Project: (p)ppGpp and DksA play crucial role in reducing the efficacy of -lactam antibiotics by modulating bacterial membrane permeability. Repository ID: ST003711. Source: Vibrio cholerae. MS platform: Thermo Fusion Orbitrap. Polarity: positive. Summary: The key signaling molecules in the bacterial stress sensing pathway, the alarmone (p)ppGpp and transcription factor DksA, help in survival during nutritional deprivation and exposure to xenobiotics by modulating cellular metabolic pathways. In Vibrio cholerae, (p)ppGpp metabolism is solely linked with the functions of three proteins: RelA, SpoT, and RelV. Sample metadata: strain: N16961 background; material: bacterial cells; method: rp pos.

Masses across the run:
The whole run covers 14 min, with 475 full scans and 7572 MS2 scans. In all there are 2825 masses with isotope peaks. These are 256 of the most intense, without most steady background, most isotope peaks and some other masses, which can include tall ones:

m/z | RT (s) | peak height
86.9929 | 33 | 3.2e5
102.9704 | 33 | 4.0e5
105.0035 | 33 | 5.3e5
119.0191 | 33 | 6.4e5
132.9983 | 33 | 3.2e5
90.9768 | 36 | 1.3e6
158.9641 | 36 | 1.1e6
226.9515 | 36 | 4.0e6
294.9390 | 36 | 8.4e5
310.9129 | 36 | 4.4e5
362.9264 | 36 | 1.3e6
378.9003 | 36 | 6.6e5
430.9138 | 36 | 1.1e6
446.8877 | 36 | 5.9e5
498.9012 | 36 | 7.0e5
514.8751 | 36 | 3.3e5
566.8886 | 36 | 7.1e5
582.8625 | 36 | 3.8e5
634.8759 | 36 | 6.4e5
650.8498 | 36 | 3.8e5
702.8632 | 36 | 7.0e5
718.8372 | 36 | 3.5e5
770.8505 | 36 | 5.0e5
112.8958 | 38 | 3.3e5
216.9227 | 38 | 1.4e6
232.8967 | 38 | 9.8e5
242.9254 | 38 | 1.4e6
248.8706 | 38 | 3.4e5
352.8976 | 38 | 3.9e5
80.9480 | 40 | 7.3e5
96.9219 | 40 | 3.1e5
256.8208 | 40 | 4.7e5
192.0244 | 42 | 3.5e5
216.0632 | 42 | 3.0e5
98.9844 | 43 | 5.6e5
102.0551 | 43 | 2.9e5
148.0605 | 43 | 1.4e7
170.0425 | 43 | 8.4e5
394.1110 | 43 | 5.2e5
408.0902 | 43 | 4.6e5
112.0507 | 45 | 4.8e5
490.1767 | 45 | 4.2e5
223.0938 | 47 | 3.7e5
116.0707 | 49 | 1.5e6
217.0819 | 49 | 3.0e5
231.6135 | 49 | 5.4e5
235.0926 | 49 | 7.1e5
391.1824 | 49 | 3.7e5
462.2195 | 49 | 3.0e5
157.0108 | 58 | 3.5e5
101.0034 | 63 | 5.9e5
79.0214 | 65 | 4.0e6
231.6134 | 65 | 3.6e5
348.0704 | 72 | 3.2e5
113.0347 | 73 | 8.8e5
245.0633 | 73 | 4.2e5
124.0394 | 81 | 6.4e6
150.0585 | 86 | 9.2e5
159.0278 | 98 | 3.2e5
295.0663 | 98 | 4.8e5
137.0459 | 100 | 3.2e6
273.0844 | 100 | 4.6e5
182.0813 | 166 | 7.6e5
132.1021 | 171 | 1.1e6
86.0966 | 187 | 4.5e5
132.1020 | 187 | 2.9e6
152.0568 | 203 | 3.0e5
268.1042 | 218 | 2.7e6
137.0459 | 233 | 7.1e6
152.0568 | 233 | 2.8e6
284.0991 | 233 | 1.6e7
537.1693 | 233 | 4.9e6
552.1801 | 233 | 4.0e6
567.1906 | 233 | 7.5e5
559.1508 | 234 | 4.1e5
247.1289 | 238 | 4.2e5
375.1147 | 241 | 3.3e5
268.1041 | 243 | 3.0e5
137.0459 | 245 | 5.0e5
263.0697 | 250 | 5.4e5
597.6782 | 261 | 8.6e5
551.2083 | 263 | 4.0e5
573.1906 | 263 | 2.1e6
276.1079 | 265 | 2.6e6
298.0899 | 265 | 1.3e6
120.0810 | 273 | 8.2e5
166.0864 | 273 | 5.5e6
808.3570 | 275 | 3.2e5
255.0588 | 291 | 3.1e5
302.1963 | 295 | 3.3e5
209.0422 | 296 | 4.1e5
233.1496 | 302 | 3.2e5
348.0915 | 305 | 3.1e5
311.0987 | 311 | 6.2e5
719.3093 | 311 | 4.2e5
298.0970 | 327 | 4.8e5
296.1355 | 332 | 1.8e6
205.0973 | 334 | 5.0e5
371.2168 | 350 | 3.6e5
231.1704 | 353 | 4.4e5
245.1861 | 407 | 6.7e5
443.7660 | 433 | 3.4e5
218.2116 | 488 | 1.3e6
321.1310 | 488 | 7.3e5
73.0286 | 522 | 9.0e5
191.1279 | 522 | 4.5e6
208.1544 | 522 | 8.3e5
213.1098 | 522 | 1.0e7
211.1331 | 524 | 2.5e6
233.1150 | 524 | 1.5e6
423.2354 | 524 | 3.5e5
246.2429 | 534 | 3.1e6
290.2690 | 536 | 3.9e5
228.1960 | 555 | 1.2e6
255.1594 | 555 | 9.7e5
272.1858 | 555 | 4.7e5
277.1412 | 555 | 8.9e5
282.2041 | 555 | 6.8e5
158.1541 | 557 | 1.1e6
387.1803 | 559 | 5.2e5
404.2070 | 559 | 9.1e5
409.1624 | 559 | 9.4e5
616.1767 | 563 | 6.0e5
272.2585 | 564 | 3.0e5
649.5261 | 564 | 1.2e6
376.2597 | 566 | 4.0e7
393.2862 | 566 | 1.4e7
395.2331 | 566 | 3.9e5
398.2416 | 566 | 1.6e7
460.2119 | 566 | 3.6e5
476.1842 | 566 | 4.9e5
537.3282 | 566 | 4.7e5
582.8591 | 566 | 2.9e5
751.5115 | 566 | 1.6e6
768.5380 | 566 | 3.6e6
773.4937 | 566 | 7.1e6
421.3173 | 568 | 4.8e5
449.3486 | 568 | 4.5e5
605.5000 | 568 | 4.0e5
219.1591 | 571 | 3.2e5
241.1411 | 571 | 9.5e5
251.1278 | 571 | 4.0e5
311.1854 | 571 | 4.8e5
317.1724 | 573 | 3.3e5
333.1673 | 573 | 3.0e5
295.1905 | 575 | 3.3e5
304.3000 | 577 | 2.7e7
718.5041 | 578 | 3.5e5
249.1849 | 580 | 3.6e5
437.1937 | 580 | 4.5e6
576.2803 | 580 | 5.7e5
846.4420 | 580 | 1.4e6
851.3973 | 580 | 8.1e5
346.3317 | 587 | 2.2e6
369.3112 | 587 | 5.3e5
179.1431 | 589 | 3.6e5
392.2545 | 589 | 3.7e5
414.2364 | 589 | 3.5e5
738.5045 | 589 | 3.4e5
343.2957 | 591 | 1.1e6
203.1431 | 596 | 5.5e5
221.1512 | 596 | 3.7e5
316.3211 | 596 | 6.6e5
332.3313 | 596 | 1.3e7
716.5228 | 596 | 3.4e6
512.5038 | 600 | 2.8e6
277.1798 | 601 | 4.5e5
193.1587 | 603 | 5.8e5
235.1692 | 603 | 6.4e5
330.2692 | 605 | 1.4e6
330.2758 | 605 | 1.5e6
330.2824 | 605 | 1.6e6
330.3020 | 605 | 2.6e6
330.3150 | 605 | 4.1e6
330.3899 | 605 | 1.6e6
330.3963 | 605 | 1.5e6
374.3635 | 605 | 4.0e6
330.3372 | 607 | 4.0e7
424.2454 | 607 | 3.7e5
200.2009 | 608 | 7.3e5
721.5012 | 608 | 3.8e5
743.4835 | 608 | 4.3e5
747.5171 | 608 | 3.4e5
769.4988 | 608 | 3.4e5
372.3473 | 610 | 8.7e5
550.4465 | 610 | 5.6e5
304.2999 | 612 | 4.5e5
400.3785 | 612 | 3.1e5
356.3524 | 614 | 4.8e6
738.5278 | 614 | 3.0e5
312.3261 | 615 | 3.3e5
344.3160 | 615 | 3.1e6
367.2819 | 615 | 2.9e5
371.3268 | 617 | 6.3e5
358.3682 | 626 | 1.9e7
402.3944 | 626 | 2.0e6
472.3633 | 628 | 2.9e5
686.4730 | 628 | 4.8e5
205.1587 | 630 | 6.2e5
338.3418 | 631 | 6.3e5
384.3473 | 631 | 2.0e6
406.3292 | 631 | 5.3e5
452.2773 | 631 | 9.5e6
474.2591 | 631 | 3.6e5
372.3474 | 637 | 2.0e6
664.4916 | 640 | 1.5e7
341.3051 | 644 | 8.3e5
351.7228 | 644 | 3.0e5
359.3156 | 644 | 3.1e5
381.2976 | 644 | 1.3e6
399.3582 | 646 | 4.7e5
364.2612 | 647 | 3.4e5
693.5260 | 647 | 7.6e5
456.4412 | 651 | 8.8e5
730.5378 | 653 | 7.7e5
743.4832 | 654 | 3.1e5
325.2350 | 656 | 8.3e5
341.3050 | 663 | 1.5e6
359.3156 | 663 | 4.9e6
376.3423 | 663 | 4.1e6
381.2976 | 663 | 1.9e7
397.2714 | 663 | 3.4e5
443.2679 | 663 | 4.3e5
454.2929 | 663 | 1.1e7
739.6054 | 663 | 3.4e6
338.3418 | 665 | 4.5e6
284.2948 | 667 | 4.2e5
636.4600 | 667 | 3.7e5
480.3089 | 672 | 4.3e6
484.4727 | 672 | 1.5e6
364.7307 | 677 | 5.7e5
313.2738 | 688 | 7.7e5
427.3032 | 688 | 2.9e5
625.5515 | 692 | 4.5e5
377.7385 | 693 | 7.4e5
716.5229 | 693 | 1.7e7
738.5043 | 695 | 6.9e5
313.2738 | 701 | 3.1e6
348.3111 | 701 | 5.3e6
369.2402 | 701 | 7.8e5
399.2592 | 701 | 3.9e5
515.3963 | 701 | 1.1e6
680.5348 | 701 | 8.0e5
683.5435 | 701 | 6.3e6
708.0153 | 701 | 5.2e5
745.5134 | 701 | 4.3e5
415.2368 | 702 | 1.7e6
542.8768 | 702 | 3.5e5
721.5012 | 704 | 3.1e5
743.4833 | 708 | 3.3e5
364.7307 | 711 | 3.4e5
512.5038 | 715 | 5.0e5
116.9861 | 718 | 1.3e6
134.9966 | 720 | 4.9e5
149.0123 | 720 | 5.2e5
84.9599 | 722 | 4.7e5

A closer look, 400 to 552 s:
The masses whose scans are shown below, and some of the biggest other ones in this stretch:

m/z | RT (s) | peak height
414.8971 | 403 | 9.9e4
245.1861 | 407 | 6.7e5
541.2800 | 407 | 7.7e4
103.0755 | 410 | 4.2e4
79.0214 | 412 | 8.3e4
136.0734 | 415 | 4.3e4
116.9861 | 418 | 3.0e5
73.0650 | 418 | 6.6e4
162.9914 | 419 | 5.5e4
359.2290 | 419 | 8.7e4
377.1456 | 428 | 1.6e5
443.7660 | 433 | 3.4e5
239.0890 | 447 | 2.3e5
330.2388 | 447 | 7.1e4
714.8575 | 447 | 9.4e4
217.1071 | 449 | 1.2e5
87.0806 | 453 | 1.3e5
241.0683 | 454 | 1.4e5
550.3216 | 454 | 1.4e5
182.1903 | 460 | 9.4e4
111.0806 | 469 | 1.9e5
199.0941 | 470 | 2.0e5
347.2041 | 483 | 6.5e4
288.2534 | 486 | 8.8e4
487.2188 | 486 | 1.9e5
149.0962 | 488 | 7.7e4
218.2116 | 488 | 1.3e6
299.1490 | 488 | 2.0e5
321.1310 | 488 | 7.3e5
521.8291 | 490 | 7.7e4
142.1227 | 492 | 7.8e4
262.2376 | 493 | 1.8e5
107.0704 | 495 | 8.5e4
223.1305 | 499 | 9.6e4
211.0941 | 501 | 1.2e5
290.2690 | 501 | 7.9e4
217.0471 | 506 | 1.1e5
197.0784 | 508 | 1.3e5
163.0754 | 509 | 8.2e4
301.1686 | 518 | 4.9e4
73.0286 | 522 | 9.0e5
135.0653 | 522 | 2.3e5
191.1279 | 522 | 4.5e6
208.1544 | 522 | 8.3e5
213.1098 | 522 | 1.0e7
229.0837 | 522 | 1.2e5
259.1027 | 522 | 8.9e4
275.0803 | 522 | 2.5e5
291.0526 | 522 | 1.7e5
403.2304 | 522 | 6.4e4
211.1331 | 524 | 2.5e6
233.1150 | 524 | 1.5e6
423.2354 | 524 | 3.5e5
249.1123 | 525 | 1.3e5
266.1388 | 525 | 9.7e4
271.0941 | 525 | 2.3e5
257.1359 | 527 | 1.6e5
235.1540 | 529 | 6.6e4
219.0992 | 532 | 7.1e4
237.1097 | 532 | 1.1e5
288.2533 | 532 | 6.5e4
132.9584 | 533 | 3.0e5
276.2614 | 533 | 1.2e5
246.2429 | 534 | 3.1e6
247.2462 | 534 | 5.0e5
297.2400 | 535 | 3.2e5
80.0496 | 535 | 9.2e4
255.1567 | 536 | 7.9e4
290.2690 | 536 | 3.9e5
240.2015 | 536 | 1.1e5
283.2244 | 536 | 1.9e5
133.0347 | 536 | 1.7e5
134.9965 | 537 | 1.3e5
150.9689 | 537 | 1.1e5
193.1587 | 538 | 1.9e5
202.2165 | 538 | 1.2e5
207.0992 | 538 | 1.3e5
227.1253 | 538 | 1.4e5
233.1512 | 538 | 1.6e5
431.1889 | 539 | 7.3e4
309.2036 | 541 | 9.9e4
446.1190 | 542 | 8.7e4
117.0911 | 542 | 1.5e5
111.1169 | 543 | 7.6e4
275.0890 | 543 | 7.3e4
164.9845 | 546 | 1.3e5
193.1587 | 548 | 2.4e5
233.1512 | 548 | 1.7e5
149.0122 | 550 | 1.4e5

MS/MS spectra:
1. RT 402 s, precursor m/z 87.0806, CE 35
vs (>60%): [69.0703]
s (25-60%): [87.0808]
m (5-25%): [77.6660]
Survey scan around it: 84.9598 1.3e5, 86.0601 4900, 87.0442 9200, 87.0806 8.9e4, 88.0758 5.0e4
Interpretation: The ion is C5H11O+. A better scan would help confirm this.
Chance of each structure for C5H10O [M+H]+:
  Cyclopentanol, OC1CCCC1 (13%)
  2-methyl-3-buten-2-ol, C=CC(C)(C)O (6%)
  2-Methyltetrahydrofuran, CC1CCCO1 (3%)
  none of these (78%)
Peak formulas, by exact mass:
  87.0808: precursor
  69.0703: C5H9+

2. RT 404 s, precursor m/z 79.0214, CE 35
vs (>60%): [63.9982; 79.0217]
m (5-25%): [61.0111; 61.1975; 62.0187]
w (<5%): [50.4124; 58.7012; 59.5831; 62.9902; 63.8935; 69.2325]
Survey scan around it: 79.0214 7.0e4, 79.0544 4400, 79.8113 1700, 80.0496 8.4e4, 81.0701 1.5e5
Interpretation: Best structure, with high confidence: Dimethyl sulfoxide, C[S+](C)[O-] (C2H6OS, [M+H]+).
Chance of each structure for C2H6OS [M+H]+:
  Dimethyl sulfoxide, C[S+](C)[O-] (90%)
  none of these (10%)
Peak formulas, by exact mass:
  79.0217: precursor
  62.9902: CH3OS+
  61.0111: C2H5S+

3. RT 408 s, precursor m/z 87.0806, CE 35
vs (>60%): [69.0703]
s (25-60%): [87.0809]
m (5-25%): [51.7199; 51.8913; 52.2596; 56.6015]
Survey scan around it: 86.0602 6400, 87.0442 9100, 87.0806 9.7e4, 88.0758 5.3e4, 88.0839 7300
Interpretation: The ion is C5H11O+. A better scan would help confirm this.
Chance of each structure for C5H10O [M+H]+:
  Cyclopentanol, OC1CCCC1 (13%)
  2-methyl-3-buten-2-ol, C=CC(C)(C)O (7%)
  2-Methyltetrahydrofuran, CC1CCCO1 (3%)
  none of these (77%)
Peak formulas, by exact mass:
  87.0809: precursor
  69.0703: C5H9+

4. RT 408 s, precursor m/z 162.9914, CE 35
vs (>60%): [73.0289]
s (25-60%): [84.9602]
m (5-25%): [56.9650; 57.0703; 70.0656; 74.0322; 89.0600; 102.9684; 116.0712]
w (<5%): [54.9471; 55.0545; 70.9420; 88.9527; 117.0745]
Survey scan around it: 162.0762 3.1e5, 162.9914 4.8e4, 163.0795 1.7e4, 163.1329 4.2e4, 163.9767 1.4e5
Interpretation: Unassigned. The spectrum may be mixed.

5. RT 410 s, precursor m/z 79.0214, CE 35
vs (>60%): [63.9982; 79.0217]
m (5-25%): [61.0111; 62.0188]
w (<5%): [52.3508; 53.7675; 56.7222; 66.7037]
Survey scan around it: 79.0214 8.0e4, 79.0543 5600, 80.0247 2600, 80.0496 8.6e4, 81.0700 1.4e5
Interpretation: Best structure, with high confidence: Dimethyl sulfoxide, C[S+](C)[O-] (C2H6OS, [M+H]+).
Chance of each structure for C2H6OS [M+H]+:
  Dimethyl sulfoxide, C[S+](C)[O-] (90%)
  none of these (10%)
Peak formulas, by exact mass:
  79.0217: precursor
  61.0111: C2H5S+

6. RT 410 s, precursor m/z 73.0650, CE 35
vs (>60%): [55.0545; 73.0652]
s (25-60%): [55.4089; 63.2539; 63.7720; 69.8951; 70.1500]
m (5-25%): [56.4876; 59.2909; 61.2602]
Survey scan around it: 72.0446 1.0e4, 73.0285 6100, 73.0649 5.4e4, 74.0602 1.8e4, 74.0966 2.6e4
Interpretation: The ion is C4H9O+. A better scan would help confirm this. Much of the strong signal is not assigned to this ion.

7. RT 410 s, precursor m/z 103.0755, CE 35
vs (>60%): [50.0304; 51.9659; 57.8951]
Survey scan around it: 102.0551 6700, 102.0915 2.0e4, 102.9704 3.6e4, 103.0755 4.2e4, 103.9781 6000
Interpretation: Likely formula C5H10O2 ([M+H]+, ion C5H11O2+). Much of the strong signal is not assigned to this ion.

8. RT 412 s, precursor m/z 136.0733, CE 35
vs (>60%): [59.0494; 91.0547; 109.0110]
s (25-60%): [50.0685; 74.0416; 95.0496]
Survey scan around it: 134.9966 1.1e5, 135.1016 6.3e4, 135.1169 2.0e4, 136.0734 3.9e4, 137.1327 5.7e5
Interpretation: The ion is C6H11NNaO+. This ion alone may not settle the call.

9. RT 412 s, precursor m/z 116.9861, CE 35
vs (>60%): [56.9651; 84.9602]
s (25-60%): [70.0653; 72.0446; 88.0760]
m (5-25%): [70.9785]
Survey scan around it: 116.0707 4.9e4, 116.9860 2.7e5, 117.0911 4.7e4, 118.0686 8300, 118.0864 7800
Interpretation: Reads as inorganic or metal-containing ion. A better scan would help confirm this.

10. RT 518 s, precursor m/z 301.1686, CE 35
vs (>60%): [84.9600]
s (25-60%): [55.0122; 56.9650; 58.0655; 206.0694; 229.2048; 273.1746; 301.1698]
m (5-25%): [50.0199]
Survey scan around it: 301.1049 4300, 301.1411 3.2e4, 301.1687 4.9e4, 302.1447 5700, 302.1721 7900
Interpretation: Losses from the precursor: CO to 273.1746. Small ions: 58.0655 C3H8N+.

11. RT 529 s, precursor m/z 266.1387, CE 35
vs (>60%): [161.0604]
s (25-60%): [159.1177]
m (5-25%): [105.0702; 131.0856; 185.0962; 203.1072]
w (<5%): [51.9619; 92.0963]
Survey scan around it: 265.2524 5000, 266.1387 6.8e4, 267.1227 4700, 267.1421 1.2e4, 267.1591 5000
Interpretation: Likely formula C14H16O4 ([M+NH4]+, ion C14H20NO4+).
Peak formulas, by exact mass:
  203.1072: C13H15O2+
  185.0962: C13H13O+
  161.0604: C10H9O2+
  159.1177: C12H15+
  131.0856: C10H11+
  105.0702: C8H9+

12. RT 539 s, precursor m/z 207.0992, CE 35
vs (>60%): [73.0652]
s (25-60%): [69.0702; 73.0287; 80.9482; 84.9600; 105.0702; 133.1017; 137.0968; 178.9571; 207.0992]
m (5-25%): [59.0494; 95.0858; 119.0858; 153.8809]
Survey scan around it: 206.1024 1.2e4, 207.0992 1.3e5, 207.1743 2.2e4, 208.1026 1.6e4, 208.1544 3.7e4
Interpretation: The ion is C10H16NaO3+. This ion alone may not settle the call.
Peak formulas, by exact mass:
  207.0992: precursor
  137.0968: C9H13O+
  133.1017: C10H13+
  119.0858: C9H11+
  105.0702: C8H9+
  95.0858: C7H11+
  73.0652: C4H9O+
  73.0287: C3H5O2+
  69.0702: C5H9+
  59.0494: C3H7O+

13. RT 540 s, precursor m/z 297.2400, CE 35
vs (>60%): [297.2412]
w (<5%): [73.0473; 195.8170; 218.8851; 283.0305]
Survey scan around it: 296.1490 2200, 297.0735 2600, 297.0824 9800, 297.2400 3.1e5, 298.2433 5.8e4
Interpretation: The ion is C16H34NaO3+. This ion alone may not settle the call.

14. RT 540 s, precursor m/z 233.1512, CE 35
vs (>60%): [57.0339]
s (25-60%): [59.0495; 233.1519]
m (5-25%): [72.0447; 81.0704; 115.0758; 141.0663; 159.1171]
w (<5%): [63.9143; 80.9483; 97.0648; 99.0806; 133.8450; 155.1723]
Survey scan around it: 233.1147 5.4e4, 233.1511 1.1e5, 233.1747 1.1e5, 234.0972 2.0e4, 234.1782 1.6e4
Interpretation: Likely formula C13H22O2 ([M+Na]+, ion C13H22NaO2+). This ion alone may not settle the call. The spectrum may be mixed.
Peak formulas, by exact mass:
  233.1519: precursor
  159.1171: C12H15+
  115.0758: C6H11O2+
  97.0648: C6H9O+
  81.0704: C6H9+
  59.0495: C3H7O+
  57.0339: C3H5O+

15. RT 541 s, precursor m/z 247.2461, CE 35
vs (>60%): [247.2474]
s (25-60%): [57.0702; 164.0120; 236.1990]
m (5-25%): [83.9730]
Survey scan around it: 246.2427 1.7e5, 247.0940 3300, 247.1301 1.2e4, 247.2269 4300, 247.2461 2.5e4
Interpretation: Ion formula probably C14H32NO2+. The selected precursor is its M+1 isotope peak. The spectrum may be mixed.

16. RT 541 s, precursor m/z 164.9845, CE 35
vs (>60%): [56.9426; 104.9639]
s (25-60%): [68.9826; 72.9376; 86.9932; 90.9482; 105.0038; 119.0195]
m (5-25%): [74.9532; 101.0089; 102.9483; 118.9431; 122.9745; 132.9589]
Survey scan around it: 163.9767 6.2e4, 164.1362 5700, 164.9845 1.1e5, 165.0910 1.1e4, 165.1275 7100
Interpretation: Reads as inorganic or metal-containing ion.

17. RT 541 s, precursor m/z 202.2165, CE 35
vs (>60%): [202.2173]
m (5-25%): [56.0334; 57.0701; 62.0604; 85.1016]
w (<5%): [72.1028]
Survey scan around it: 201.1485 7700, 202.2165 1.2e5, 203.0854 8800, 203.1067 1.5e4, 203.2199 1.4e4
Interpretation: The ion is C12H28NO+.
Chance of each structure for C12H27NO [M+H]+:
  CC(C)C(C)(C)OCCNC(C)(C)C (12%)
  2-methyl-N-[2-(3-methylpentan-3-yloxy)ethyl]propan-2-amine, CCC(C)(CC)OCCNC(C)(C)C (6%)
  none of these (82%)
Peak formulas, by exact mass:
  202.2173: precursor
  85.1016: C6H13+
  62.0604: C2H8NO+
  57.0701: C4H9+

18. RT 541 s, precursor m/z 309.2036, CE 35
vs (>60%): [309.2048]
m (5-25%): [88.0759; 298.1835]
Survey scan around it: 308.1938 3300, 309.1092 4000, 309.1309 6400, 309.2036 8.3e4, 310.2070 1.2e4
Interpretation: The ion is C16H30NaO4+. This ion alone may not settle the call.

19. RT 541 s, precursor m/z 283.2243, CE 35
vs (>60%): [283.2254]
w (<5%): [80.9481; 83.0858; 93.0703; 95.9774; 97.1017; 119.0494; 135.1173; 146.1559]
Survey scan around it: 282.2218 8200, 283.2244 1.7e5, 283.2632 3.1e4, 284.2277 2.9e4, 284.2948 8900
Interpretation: The ion is C15H32NaO3+. This ion alone may not settle the call.

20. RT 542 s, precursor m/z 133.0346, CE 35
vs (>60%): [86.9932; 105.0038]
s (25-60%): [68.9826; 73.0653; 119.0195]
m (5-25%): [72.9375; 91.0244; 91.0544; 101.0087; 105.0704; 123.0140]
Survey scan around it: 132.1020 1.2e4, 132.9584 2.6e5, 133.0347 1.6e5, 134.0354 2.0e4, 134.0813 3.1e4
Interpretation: Probably not a sample metabolite as such: magnesium adduct ion, MgC3H9O4+. The spectrum may be mixed.

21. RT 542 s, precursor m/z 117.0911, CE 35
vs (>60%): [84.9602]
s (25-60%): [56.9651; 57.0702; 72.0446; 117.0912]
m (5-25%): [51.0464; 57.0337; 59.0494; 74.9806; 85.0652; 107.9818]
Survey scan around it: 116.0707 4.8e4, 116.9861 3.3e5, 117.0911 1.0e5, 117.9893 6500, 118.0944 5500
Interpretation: Likely formula C6H12O2 ([M+H]+, ion C6H13O2+). Much of the strong signal is not assigned to this ion. The spectrum may be mixed.

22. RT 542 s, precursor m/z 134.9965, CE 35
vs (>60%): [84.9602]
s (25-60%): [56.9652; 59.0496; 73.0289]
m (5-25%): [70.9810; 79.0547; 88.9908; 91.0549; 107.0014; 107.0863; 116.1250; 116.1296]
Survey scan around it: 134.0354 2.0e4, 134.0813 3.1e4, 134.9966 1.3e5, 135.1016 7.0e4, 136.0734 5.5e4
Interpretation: Reads as metal adduct ion. A better scan would help confirm this.

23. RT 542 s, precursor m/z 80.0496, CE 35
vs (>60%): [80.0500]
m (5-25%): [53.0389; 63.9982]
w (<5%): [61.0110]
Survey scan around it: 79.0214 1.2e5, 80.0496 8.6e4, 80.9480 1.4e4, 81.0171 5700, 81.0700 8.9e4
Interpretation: Ion formula probably C5H6N+.

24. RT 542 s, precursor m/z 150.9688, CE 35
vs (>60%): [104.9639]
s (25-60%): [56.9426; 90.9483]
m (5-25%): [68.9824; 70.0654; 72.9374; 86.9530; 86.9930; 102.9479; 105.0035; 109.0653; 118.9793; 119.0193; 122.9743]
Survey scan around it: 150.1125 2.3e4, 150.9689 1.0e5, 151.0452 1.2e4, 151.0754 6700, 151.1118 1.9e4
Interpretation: Reads as inorganic or metal-containing ion.

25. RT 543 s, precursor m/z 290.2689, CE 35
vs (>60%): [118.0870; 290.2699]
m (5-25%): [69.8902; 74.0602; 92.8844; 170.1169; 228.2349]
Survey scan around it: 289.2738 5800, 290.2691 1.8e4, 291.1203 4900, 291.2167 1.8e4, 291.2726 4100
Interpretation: Ion formula probably C16H36NO3+. A better scan would help confirm this.
Chance of each structure for C16H32O3 [M+NH4]+:
  16-hydroxypalmitic acid, O=C(O)CCCCCCCCCCCCCCCO (11%)
  none of these (89%)
Peak formulas, by exact mass:
  290.2699: precursor
  118.0870: C5H12NO2+
  74.0602: C3H8NO+

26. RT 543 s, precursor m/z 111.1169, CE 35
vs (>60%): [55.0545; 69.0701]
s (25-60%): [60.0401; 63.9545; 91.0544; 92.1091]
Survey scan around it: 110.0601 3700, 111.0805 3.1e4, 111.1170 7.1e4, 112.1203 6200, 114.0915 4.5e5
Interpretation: The ion is C8H15+. A better scan would help confirm this.
Peak formulas, by exact mass:
  69.0701: C5H9+
  55.0545: C4H7+

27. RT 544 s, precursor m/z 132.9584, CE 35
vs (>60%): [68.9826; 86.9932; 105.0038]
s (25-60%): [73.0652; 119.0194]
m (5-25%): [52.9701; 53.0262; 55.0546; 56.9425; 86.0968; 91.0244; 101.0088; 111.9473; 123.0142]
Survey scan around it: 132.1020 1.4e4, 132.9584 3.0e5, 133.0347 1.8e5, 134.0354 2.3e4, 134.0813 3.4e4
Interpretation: No confident match or formula.

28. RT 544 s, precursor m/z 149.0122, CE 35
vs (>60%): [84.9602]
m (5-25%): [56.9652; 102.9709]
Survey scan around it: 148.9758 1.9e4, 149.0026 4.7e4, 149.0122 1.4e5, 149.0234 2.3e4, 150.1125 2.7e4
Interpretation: Probably not a sample metabolite as such: calcium adduct ion, CaC3H9O4+.

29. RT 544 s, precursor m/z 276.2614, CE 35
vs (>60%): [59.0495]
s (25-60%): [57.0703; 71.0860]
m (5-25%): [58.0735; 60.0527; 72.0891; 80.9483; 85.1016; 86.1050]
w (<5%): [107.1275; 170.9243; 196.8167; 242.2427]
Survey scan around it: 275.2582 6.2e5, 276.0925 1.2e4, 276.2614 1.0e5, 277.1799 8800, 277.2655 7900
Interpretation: Likely formula C16H34O3 ([M+H]+, ion C16H35O3+). The selected precursor is its M+1 isotope peak.

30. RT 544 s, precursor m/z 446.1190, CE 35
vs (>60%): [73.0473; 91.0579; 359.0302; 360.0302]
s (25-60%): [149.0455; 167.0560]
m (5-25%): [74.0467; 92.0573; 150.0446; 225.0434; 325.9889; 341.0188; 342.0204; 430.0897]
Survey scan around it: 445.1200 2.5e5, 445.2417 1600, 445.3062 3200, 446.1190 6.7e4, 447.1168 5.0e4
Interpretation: Reads as siloxane background ion.

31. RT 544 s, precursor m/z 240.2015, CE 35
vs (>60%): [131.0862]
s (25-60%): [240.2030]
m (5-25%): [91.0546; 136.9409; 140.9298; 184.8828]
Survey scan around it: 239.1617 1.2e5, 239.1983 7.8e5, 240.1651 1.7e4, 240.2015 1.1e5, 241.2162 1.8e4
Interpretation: Unassigned.

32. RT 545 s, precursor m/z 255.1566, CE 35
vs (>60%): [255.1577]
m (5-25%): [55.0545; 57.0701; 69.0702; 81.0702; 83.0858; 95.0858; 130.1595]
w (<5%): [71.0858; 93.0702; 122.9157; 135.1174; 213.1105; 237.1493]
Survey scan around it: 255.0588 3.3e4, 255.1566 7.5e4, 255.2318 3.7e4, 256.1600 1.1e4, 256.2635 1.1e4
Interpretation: Likely formula C12H24O4 ([M+Na]+, ion C12H24NaO4+). A better scan would help confirm this. The spectrum may be mixed.
Peak formulas, by exact mass:
  255.1577: precursor
  213.1105: C9H18NaO4+
  135.1174: C10H15+
  95.0858: C7H11+
  93.0702: C7H9+
  83.0858: C6H11+
  81.0702: C6H9+
  71.0858: C5H11+
  69.0702: C5H9+
  57.0701: C4H9+
  55.0545: C4H7+

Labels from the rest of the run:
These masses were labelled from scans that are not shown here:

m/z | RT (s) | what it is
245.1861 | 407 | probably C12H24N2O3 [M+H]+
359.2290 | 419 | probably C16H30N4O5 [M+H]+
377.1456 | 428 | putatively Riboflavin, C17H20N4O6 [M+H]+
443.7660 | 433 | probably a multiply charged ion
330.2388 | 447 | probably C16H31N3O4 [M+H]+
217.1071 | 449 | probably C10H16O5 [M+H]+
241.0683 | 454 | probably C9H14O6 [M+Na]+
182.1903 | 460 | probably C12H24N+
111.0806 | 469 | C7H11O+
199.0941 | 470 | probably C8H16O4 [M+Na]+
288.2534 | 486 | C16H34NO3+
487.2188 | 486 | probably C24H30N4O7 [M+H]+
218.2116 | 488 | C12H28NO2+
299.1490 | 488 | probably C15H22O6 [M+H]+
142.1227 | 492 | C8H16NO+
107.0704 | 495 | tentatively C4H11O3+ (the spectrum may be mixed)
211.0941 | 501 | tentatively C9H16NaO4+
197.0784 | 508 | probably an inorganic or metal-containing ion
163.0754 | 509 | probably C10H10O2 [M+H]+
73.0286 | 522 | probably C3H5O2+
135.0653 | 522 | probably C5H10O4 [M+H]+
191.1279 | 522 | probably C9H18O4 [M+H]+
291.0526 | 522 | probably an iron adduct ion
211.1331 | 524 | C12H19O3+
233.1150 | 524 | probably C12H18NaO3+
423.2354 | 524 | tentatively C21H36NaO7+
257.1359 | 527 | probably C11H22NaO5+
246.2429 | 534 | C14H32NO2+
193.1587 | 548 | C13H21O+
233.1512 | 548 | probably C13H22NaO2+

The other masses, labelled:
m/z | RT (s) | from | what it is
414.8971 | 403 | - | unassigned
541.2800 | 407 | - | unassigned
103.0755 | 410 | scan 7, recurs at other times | probably C5H10O2 [M+H]+ (the spectrum may be mixed) (perhaps background, or a peak's tail)
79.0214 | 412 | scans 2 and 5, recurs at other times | Dimethyl sulfoxide, C2H6OS [M+H]+, usually a lab contaminant (perhaps background, or a peak's tail)
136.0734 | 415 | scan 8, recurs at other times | probably C6H11NNaO+ (perhaps background, or a peak's tail)
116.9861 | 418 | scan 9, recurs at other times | probably an inorganic or metal-containing ion (perhaps background, or a peak's tail)
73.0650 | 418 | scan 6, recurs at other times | probably C4H9O+ (the spectrum may be mixed) (perhaps background, or a peak's tail)
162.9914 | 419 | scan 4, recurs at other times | unassigned (perhaps background, or a peak's tail)
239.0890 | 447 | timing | probably [M+Na]+ of the molecule that gives 217.1071 (C10H16O5)
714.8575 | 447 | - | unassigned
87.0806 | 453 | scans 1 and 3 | probably C5H11O+
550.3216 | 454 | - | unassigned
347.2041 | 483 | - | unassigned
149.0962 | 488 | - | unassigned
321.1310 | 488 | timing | probably [M+Na]+ of the molecule that gives 299.1490 (C15H22O6)
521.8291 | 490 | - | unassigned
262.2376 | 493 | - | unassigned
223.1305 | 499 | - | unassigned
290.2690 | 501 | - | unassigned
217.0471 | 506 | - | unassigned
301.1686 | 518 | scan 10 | unassigned
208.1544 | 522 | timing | probably [M+NH4]+ of the molecule that gives 191.1279 (C9H18O4)
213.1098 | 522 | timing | probably [M+Na]+ of the molecule that gives 191.1279 (C9H18O4)
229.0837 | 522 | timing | probably [M+K]+ of the molecule that gives 191.1279 (C9H18O4)
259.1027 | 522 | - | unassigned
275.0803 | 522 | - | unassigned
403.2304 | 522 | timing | probably [2M+Na]+ of the molecule that gives 191.1279 (C9H18O4)
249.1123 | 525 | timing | probably [M+H]+ of the molecule that gives 266.1388 (C14H16O4)
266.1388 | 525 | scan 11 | probably C14H16O4 [M+NH4]+
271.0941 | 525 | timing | probably [M+Na]+ of the molecule that gives 266.1388 (C14H16O4)
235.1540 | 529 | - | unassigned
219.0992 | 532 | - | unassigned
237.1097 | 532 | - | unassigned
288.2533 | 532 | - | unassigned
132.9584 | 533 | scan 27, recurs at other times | unassigned (perhaps background, or a peak's tail)
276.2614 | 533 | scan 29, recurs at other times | perhaps an isotope peak of C16H35O3+ (perhaps background, or a peak's tail)
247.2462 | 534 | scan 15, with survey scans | probably an isotope peak of 246.2429
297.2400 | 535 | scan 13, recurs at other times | probably C16H34NaO3+ (perhaps background, or a peak's tail)
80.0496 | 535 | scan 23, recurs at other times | tentatively C5H6N+ (perhaps background, or a peak's tail)
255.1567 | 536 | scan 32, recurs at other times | probably C12H24O4 [M+Na]+ (the spectrum may be mixed) (perhaps background, or a peak's tail)
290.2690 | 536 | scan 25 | tentatively C16H36NO3+
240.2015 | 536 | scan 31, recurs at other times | unassigned (perhaps background, or a peak's tail)
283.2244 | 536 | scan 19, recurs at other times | probably C15H32NaO3+ (perhaps background, or a peak's tail)
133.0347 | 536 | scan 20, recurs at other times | probably a magnesium adduct ion (perhaps background, or a peak's tail)
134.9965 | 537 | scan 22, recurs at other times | probably a metal adduct ion (perhaps background, or a peak's tail)
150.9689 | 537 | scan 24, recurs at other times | probably an inorganic or metal-containing ion (perhaps background, or a peak's tail)
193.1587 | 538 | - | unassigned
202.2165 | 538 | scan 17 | C12H28NO+
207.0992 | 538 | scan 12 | probably C10H16NaO3+
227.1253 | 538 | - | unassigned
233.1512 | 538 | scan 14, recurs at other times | probably C13H22O2 [M+Na]+ (the spectrum may be mixed) (perhaps background, or a peak's tail)
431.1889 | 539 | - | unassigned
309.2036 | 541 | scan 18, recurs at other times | probably C16H30NaO4+ (perhaps background, or a peak's tail)
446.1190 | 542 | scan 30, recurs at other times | probably a siloxane background ion (perhaps background, or a peak's tail)
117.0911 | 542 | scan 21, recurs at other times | probably C6H12O2 [M+H]+ (the spectrum may be mixed) (perhaps background, or a peak's tail)
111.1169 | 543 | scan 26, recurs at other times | probably C8H15+ (perhaps background, or a peak's tail)
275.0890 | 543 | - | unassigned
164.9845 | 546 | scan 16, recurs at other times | probably an inorganic or metal-containing ion (perhaps background, or a peak's tail)
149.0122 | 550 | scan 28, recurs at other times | probably a calcium adduct ion (perhaps background, or a peak's tail)

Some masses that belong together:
- At 449 s, 2 masses probably come from one molecule, C10H16O5: 217.1071 [M+H]+ and 239.0890 [M+Na]+.
- At 488 s, 2 masses probably come from one molecule, C15H22O6: 299.1490 [M+H]+ and 321.1310 [M+Na]+.
- At 522 s, 5 masses probably come from one molecule, C9H18O4: 191.1279 [M+H]+, 213.1098 [M+Na]+, 208.1544 [M+NH4]+, 229.0837 [M+K]+ and 403.2304 [2M+Na]+.
- At 525 s, 3 masses probably come from one molecule, C14H16O4: 266.1388 [M+NH4]+, 249.1123 [M+H]+ and 271.0941 [M+Na]+.